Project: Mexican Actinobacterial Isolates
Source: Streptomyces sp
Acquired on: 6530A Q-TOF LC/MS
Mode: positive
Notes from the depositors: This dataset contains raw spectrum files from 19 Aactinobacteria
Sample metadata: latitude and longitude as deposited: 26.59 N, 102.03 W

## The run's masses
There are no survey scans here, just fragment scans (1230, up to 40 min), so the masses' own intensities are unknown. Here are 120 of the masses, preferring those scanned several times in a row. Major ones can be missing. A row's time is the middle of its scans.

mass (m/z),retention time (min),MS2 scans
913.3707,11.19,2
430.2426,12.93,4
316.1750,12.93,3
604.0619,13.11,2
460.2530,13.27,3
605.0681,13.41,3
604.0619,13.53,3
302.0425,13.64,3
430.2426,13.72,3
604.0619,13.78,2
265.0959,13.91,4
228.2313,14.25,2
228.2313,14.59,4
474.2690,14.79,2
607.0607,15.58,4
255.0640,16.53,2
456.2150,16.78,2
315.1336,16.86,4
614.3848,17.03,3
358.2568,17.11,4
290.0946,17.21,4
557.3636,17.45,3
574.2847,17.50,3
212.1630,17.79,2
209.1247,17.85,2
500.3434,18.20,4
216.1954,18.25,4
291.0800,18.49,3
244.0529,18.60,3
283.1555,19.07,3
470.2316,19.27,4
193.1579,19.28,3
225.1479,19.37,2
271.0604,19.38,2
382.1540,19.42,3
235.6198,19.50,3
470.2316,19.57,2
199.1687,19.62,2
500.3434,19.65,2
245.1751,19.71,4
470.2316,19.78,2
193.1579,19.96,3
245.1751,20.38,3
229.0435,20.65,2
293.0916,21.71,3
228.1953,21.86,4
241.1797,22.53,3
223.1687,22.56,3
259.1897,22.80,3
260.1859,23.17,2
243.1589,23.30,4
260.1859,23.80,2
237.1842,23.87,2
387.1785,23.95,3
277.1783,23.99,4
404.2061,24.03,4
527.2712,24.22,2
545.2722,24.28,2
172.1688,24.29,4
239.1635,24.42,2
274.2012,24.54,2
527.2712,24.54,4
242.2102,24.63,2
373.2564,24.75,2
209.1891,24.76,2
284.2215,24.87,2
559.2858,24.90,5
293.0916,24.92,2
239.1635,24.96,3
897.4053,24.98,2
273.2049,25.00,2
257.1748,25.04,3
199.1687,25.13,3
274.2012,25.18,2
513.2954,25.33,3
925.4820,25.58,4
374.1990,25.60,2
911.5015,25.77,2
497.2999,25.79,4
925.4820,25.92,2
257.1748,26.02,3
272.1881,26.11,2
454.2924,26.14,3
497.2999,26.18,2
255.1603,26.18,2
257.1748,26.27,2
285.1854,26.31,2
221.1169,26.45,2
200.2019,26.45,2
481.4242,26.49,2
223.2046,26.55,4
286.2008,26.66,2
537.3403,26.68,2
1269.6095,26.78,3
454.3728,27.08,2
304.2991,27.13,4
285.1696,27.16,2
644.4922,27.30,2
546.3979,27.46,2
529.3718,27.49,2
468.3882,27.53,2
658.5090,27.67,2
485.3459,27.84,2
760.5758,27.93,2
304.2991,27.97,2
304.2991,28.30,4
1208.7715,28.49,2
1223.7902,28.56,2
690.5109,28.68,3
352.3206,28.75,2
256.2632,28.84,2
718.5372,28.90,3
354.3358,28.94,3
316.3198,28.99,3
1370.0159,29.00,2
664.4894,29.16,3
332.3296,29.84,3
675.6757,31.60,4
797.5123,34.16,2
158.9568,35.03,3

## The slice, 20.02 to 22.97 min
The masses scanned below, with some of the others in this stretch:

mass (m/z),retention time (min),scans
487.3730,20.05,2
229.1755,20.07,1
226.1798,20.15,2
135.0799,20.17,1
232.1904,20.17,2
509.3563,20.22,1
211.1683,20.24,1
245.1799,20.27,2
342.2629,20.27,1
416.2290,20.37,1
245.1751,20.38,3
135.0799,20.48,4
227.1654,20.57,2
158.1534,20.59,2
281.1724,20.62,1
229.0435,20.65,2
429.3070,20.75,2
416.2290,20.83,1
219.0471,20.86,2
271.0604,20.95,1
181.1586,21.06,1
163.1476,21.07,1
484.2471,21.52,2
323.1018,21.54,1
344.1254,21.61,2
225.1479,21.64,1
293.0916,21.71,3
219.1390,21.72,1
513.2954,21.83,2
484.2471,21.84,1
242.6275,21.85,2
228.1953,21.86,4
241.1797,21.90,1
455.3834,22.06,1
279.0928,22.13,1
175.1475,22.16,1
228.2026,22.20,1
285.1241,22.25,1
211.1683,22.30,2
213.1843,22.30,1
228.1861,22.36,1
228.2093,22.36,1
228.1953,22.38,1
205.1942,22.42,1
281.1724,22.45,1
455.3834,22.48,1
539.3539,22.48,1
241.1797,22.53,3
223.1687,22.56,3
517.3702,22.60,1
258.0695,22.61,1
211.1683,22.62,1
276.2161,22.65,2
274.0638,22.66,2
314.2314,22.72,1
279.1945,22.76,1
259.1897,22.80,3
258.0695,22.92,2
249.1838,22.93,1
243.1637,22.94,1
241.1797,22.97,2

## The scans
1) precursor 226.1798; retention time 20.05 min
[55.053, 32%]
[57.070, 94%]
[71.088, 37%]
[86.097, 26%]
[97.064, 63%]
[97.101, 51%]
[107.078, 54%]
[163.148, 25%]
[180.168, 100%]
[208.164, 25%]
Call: Tentative composition C13H24NO2+.
Annotated peaks:
  163.148: C12H19+
  97.101: C7H13+
  97.064: C6H9O+
  86.097: C5H12N+
  57.070: C4H9+
  55.053: C4H7+

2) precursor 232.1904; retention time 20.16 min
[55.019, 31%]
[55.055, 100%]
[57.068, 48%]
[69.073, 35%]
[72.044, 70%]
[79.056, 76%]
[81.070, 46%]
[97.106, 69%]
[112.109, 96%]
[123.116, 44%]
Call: Composition C12H26NO3+; not identified further.
Annotated peaks:
  123.116: C9H15+
  81.070: C6H9+
  79.056: C6H7+
  72.044: C3H6NO+
  57.068: C4H9+
  55.055: C4H7+
  55.019: C3H3O+

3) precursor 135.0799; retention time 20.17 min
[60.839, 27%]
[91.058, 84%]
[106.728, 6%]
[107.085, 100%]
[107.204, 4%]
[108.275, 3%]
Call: Ion C9H11O+, likely [M+H]+ of C9H10O; structure open.

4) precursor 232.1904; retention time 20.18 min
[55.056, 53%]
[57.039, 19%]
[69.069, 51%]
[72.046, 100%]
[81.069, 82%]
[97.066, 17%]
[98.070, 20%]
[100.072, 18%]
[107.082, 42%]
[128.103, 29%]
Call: Ion C12H26NO3+, likely [M+H]+ of C12H25NO3; structure open.
Annotated peaks:
  97.066: C6H9O+
  81.069: C6H9+
  72.046: C3H6NO+
  69.069: C5H9+
  55.056: C4H7+

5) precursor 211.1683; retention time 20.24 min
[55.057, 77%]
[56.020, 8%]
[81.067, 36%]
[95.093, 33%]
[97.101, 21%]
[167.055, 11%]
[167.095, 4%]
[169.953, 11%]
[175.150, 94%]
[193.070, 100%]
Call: Tentative composition C13H23O2+. This scan alone may not settle the call.

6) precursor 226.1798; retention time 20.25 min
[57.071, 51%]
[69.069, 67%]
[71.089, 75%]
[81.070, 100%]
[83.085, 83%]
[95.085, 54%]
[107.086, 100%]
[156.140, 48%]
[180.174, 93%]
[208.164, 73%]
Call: Composition C13H24NO2+; not identified further.
Annotated peaks:
  180.174: C12H22N+
  156.140: C9H18NO+
  107.086: C8H11+
  95.085: C7H11+
  83.085: C6H11+
  81.070: C6H9+
  69.069: C5H9+
  57.071: C4H9+

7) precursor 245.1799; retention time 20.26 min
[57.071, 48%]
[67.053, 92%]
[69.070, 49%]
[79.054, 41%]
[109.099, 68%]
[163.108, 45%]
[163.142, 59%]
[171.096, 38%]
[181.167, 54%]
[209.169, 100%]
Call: Fragments with one fitting formula: 163.142 C7H19N2O2+, 69.070 C5H9+, 57.071 C4H9+. Formula: undetermined. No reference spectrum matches.

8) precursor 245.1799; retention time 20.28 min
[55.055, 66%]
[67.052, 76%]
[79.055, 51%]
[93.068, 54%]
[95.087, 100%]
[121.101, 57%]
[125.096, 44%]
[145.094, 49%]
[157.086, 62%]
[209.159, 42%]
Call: Precursor loses 2 H2O to 209.159. Fragments with one fitting formula: 95.087 C7H11+, 55.055 C4H7+. Formula: undetermined. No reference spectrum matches.

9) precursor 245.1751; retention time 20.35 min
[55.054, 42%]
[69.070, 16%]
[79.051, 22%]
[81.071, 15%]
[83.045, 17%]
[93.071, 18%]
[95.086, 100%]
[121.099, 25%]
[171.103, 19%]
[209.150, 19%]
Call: Ion C13H25O4+, likely [M+H]+ of C13H24O4; structure open.
Annotated peaks:
  171.103: C9H15O3+
  121.099: C9H13+
  95.086: C7H11+
  93.071: C7H9+
  81.071: C6H9+
  69.070: C5H9+
  55.054: C4H7+

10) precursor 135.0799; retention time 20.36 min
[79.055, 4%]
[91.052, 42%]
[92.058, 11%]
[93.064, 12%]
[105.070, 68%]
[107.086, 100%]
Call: Ion C9H11O+, likely [M+H]+ of C9H10O; structure open.
Chance of each structure for C9H10O [M+H]+:
  3,4-Dimethylbenzaldehyde, Cc1ccc(C=O)cc1C, p=0.10
  2,4-Dimethylbenzaldehyde, Cc1ccc(C=O)c(C)c1, p=0.10
  not listed, p=0.80
Annotated peaks:
  107.086: C8H11+
  105.070: C8H9+

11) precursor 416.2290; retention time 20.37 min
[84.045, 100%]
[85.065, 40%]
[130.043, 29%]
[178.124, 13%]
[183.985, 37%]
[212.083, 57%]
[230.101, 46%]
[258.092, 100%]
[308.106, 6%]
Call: Fragments with one fitting formula: 84.045 C4H6NO+. Often a marker: 84.045 (glutamate or glutamine fragment); isomers are possible. Formula candidates: C24H34NO3S+, score 0.09. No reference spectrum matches.

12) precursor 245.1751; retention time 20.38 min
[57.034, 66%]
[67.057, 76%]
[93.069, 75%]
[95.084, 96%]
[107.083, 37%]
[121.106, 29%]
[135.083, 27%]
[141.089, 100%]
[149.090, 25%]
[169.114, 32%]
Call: Tentative composition C13H25O4+. Much of the strong signal is not assigned to this ion.

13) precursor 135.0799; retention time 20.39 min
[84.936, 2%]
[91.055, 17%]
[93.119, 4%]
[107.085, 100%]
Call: Ion C9H11O+, likely [M+H]+ of C9H10O; structure open. Class: Benzene and substituted derivatives.
Chance of each structure for C9H10O [M+H]+:
  2,4-Dimethylbenzaldehyde, Cc1ccc(C=O)c(C)c1, p=0.23
  3,4-Dimethylbenzaldehyde, Cc1ccc(C=O)cc1C, p=0.17
  3,5-Dimethylbenzaldehyde, Cc1cc(C)cc(C=O)c1, p=0.05
  2,5-dimethylbenzaldehyde, Cc1ccc(C)c(C=O)c1, p=0.03
  not listed, p=0.52
Annotated peaks:
  107.085: C8H11+
  91.055: C7H7+

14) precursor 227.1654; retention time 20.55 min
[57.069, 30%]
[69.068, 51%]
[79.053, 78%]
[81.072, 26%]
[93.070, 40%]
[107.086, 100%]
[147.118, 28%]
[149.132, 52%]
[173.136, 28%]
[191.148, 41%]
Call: Tentative composition C13H23O3+.
Annotated peaks:
  149.132: C11H17+
  147.118: C11H15+
  107.086: C8H11+
  93.070: C7H9+
  79.053: C6H7+
  69.068: C5H9+
  57.069: C4H9+

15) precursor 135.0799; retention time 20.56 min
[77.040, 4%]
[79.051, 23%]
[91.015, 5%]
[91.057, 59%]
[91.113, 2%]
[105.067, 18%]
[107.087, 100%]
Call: Composition C9H11O+; not identified further. This scan alone may not settle the call.

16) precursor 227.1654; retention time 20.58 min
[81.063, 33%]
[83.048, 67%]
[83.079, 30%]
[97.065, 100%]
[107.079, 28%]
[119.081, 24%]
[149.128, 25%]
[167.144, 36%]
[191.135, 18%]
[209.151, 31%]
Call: Tentative composition C13H23O3+.
Chance of each structure for C13H22O3 [M+H]+:
  CCOC1(C)OCC2C1CC(=O)CC2(C)C, p=0.12
  CC(=O)OC(C)(C)C1(C)CCC(C)=C(C)O1, p=0.05
  not listed, p=0.83
Annotated peaks:
  209.151: C13H21O2+
  167.144: C11H19O+
  97.065: C6H9O+
  83.048: C5H7O+

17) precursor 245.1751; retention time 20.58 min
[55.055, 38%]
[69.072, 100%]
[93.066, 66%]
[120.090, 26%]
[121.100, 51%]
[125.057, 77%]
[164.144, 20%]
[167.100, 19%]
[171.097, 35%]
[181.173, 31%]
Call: Tentative composition C13H25O4+. Much of the strong signal is not assigned to this ion.

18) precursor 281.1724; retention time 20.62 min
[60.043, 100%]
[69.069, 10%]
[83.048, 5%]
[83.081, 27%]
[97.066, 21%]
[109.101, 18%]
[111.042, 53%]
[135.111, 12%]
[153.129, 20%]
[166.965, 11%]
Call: Fragments with one fitting formula: 69.069 C5H9+, 60.043 C2H6NO+. Formula candidates: C11H25N2O6+, score 0.17. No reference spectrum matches.

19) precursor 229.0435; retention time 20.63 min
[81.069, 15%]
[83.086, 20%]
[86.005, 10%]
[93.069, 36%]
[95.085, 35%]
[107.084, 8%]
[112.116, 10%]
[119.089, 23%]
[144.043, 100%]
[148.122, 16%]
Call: Likely Indothiazinone, O=C(c1nccs1)c1c[nH]c2ccccc12 (C12H8N2OS, [M+H]+).

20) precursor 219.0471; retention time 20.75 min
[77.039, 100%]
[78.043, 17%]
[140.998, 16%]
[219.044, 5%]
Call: Likely Diphenylsulfone, O=S(=O)(c1ccccc1)c1ccccc1 (C12H10O2S, [M+H]+).
Chance of each structure for C12H10O2S [M+H]+:
  Diphenylsulfone, O=S(=O)(c1ccccc1)c1ccccc1, p=0.83
  O=S(=O)(C=C1C=CC=C1)C=C1C=CC=C1, p=0.04
  not listed, p=0.13
Annotated peaks:
  219.044: C12H11O2S+ (precursor)
  77.039: C6H5+ phenyl

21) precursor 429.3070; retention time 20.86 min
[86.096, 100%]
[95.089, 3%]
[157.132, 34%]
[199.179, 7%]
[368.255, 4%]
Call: Ion C21H41N4O5+, likely [M+H]+ of C21H40N4O5; structure open. Class: Polypeptides.
Chance of each structure for C21H40N4O5 [M+H]+:
  CC(C)CC(NC(=O)C(CC(C)C)NC(=O)C(CC(C)C)NC(=O)C(C)N)C(=O)O (in silico), p=0.09
  CCC(C)C(NC(=O)C(CC(C)C)NC(=O)C(CC(C)C)NC(=O)C(C)N)C(=O)O (in silico), p=0.03
  not listed, p=0.88
Annotated peaks:
  199.179: C11H23N2O+
  157.132: C8H17N2O+
  86.096: C5H12N+

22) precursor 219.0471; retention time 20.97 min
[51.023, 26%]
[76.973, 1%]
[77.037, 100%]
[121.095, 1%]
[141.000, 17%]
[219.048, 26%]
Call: C12H10O2S, seen as [M+H]+; assigned to Diphenylsulfone, O=S(=O)(c1ccccc1)c1ccccc1.
Chance of each structure for C12H10O2S [M+H]+:
  Diphenylsulfone, O=S(=O)(c1ccccc1)c1ccccc1, p=0.93
  not listed, p=0.07
Annotated peaks:
  219.048: C12H11O2S+ (precursor)
  141.000: C6H5O2S+
  77.037: C6H5+ phenyl
  51.023: C4H3+

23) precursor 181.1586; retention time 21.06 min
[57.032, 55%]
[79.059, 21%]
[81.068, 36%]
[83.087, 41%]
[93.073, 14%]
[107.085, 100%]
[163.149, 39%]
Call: Composition C12H21O+; not identified further.
Annotated peaks:
  163.149: C12H19+
  107.085: C8H11+
  83.087: C6H11+
  81.068: C6H9+
  57.032: C3H5O+

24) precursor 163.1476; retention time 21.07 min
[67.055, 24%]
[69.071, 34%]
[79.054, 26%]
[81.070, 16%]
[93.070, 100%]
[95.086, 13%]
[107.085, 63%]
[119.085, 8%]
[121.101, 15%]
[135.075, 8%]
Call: Composition C12H19+; not identified further.
Annotated peaks:
  121.101: C9H13+
  119.085: C9H11+
  107.085: C8H11+
  95.086: C7H11+
  93.070: C7H9+
  81.070: C6H9+
  79.054: C6H7+
  69.071: C5H9+
  67.055: C5H7+

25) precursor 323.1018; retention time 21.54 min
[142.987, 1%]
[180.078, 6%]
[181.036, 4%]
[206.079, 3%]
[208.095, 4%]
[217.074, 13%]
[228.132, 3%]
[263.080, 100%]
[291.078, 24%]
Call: Ion C18H15N2O4+, likely [M+H]+ of C18H14N2O4; structure open.
Annotated peaks:
  291.078: C17H11N2O3+
  263.080: C16H11N2O2+
  217.074: C15H9N2+

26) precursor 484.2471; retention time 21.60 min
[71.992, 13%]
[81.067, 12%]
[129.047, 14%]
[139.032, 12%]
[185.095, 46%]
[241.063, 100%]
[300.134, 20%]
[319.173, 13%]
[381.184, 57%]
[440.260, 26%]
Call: Precursor loses CO2 to 440.260. Formula: undetermined. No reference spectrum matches.

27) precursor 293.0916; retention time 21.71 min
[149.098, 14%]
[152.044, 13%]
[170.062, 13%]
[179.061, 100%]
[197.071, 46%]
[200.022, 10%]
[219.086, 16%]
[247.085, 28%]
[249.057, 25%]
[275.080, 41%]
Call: Precursor loses H2O to 275.080, CH2O2 to 247.085. Formula: undetermined. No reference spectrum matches.

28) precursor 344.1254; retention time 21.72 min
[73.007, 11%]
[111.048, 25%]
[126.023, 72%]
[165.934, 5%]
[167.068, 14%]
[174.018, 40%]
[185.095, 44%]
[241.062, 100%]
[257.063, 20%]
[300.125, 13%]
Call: Formula candidates: C15H20F2N3O2S+, score 0.46. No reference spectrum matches.

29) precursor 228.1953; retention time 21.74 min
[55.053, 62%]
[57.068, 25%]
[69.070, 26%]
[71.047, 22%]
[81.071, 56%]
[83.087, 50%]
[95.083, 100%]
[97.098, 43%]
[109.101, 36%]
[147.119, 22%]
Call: Ion C13H26NO2+, likely [M+H]+ of C13H25NO2; structure open.
Annotated peaks:
  109.101: C8H13+
  83.087: C6H11+
  81.071: C6H9+
  71.047: C4H7O+
  69.070: C5H9+
  57.068: C4H9+
  55.053: C4H7+

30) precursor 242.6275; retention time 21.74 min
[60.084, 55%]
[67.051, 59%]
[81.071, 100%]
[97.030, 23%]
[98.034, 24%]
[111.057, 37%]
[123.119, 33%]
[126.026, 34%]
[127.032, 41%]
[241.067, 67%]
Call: Formula: undetermined. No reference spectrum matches.

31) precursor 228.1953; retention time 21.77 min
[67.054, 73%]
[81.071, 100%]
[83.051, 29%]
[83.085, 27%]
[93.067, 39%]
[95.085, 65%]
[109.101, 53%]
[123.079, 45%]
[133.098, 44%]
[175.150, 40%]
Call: Composition C13H26NO2+; not identified further.
Annotated peaks:
  175.150: C13H19+
  123.079: C8H11O+
  109.101: C8H13+
  95.085: C7H11+
  83.085: C6H11+
  81.071: C6H9+
  67.054: C5H7+

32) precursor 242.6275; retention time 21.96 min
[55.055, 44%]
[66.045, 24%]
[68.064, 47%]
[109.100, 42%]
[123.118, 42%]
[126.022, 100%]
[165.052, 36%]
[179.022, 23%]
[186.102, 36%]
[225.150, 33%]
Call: Formula: undetermined. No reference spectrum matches.

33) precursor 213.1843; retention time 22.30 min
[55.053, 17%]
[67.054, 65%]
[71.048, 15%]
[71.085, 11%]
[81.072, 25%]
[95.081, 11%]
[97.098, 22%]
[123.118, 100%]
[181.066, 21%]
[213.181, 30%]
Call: Composition C13H25O2+; not identified further.
Annotated peaks:
  123.118: C9H15+
  71.085: C5H11+
  71.048: C4H7O+
  67.054: C5H7+
  55.053: C4H7+

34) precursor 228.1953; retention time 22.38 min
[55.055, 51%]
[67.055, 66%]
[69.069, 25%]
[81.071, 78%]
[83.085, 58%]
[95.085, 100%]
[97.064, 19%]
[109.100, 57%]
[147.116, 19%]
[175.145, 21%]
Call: Composition C13H26NO2+; not identified further.
Annotated peaks:
  147.116: C11H15+
  109.100: C8H13+
  97.064: C6H9O+
  95.085: C7H11+
  83.085: C6H11+
  81.071: C6H9+
  69.069: C5H9+
  67.055: C5H7+
  55.055: C4H7+

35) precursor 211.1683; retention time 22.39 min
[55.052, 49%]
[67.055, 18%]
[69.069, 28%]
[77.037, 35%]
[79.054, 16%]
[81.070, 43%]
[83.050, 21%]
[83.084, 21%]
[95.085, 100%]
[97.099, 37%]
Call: Composition C13H23O2+; not identified further.
Annotated peaks:
  97.099: C7H13+
  95.085: C7H11+
  83.084: C6H11+
  83.050: C5H7O+
  81.070: C6H9+
  79.054: C6H7+
  77.037: C6H5+
  69.069: C5H9+
  67.055: C5H7+
  55.052: C4H7+

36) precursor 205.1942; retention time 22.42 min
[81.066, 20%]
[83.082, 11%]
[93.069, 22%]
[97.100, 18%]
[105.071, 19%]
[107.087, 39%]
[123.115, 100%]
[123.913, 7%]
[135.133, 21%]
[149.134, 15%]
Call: Composition C15H25+; not identified further. Much of the strong signal is not assigned to this ion.

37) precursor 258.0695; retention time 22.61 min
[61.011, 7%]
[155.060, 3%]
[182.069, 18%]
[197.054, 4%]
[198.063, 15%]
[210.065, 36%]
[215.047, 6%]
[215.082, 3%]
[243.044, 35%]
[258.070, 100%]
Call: Ion C13H12N3OS+, likely [M+H]+ of C13H11N3OS; structure open.
Annotated peaks:
  258.070: C13H12N3OS+ (precursor)
  210.065: C12H8N3O+
  182.069: C11H8N3+
  155.060: C10H7N2+
  61.011: C2H5S+

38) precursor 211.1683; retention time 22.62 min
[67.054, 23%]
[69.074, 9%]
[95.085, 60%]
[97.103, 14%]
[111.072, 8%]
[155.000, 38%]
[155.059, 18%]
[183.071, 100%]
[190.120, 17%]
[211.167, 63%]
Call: Composition C13H23O2+; not identified further. This scan alone may not settle the call.

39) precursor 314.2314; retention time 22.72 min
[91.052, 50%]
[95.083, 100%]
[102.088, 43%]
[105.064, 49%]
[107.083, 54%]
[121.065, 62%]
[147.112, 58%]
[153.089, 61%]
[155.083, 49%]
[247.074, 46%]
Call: Tentative composition C17H32NO4+. This scan alone may not settle the call. Much of the strong signal is not assigned to this ion.

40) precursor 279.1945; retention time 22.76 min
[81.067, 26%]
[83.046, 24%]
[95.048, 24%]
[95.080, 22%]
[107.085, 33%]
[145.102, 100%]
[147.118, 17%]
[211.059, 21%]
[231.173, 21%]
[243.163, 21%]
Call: Tentative composition C17H27O3+.
Chance of each structure for C17H26O3 [M+H]+:
  CC(=O)OC1C(C)C(C)C2CCC3CC(=O)CCC3C21, p=0.18
  CC(=O)OC1CC2C3CCC(=O)C(C)C3CCC2(C)C1, p=0.06
  CC(=O)OC1CCC2C3CCC(=O)C(C)C3CCC12C, p=0.04
  not listed, p=0.72
Annotated peaks:
  231.173: C16H23O+
  147.118: C11H15+
  145.102: C11H13+
  107.085: C8H11+
  95.048: C6H7O+

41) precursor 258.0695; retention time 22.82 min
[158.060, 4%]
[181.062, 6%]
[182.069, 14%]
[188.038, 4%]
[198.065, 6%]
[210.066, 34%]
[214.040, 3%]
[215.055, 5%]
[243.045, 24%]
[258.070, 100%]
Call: Ion C13H12N3OS+, likely [M+H]+ of C13H11N3OS; structure open.
Annotated peaks:
  258.070: C13H12N3OS+ (precursor)
  214.040: C11H8N3S+
  210.066: C12H8N3O+
  198.065: C11H8N3O+
  182.069: C11H8N3+
  158.060: C10H8NO+

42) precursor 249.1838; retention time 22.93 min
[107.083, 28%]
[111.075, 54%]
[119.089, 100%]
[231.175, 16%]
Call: Tentative composition C14H26NaO2+. This ion alone may not settle the call. Much of the strong signal is not assigned to this ion.

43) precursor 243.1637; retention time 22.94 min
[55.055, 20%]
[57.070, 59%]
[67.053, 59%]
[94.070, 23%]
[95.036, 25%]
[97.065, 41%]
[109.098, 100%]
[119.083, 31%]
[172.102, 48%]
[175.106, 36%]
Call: Fragments with one fitting formula: 57.070 C4H9+, 55.055 C4H7+. Formula: undetermined. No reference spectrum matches.

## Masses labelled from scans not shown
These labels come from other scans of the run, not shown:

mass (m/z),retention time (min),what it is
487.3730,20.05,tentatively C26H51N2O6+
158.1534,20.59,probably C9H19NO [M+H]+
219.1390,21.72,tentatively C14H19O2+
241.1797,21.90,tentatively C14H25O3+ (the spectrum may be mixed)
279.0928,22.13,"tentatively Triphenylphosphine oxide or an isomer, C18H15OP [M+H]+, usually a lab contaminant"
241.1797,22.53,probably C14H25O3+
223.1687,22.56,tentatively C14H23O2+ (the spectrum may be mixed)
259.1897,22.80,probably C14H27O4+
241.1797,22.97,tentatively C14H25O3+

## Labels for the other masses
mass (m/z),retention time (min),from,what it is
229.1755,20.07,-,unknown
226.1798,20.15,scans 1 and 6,tentatively C13H24NO2+
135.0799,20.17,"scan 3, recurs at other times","probably C9H10O [M+H]+ (perhaps background, or a peak's tail)"
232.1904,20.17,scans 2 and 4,probably C12H25NO3 [M+H]+
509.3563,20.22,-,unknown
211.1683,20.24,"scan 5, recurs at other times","tentatively C13H23O2+ (perhaps background, or a peak's tail)"
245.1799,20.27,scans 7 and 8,unknown
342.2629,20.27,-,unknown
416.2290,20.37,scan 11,unknown
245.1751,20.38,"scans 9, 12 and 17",probably C13H24O4 [M+H]+
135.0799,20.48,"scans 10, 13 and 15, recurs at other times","probably C9H10O [M+H]+ (perhaps background, or a peak's tail)"
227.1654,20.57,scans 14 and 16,tentatively C13H23O3+
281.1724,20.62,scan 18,unknown
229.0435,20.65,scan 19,"likely Indothiazinone, C12H8N2OS [M+H]+"
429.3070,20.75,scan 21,probably C21H40N4O5 [M+H]+
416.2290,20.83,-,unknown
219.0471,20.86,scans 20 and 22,"likely Diphenylsulfone, C12H10O2S [M+H]+, usually a lab contaminant"
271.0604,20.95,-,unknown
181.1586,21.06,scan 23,C12H21O+
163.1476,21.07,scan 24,C12H19+
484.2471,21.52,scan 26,unknown
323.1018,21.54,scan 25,probably C18H14N2O4 [M+H]+
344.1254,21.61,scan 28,unknown
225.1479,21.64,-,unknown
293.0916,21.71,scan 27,unknown
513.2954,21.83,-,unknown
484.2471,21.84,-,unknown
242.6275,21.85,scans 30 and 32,unknown
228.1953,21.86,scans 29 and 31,probably C13H25NO2 [M+H]+
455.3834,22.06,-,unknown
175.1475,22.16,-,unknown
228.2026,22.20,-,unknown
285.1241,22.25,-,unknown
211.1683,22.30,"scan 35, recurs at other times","C13H23O2+ (perhaps background, or a peak's tail)"
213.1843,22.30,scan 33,C13H25O2+
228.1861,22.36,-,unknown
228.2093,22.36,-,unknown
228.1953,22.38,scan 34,C13H26NO2+
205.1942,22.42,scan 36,probably C15H25+ (the spectrum may be mixed)
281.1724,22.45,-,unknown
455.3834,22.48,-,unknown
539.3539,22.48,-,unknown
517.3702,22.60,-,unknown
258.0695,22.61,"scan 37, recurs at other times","probably C13H11N3OS [M+H]+ (perhaps background, or a peak's tail)"
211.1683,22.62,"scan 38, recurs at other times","probably C13H23O2+ (perhaps background, or a peak's tail)"
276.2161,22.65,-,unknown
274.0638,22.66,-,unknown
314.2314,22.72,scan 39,tentatively C17H32NO4+ (the spectrum may be mixed)
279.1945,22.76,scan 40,tentatively C17H27O3+
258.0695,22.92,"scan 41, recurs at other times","probably C13H11N3OS [M+H]+ (perhaps background, or a peak's tail)"
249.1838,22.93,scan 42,tentatively C14H26NaO2+ (the spectrum may be mixed)
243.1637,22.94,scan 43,unknown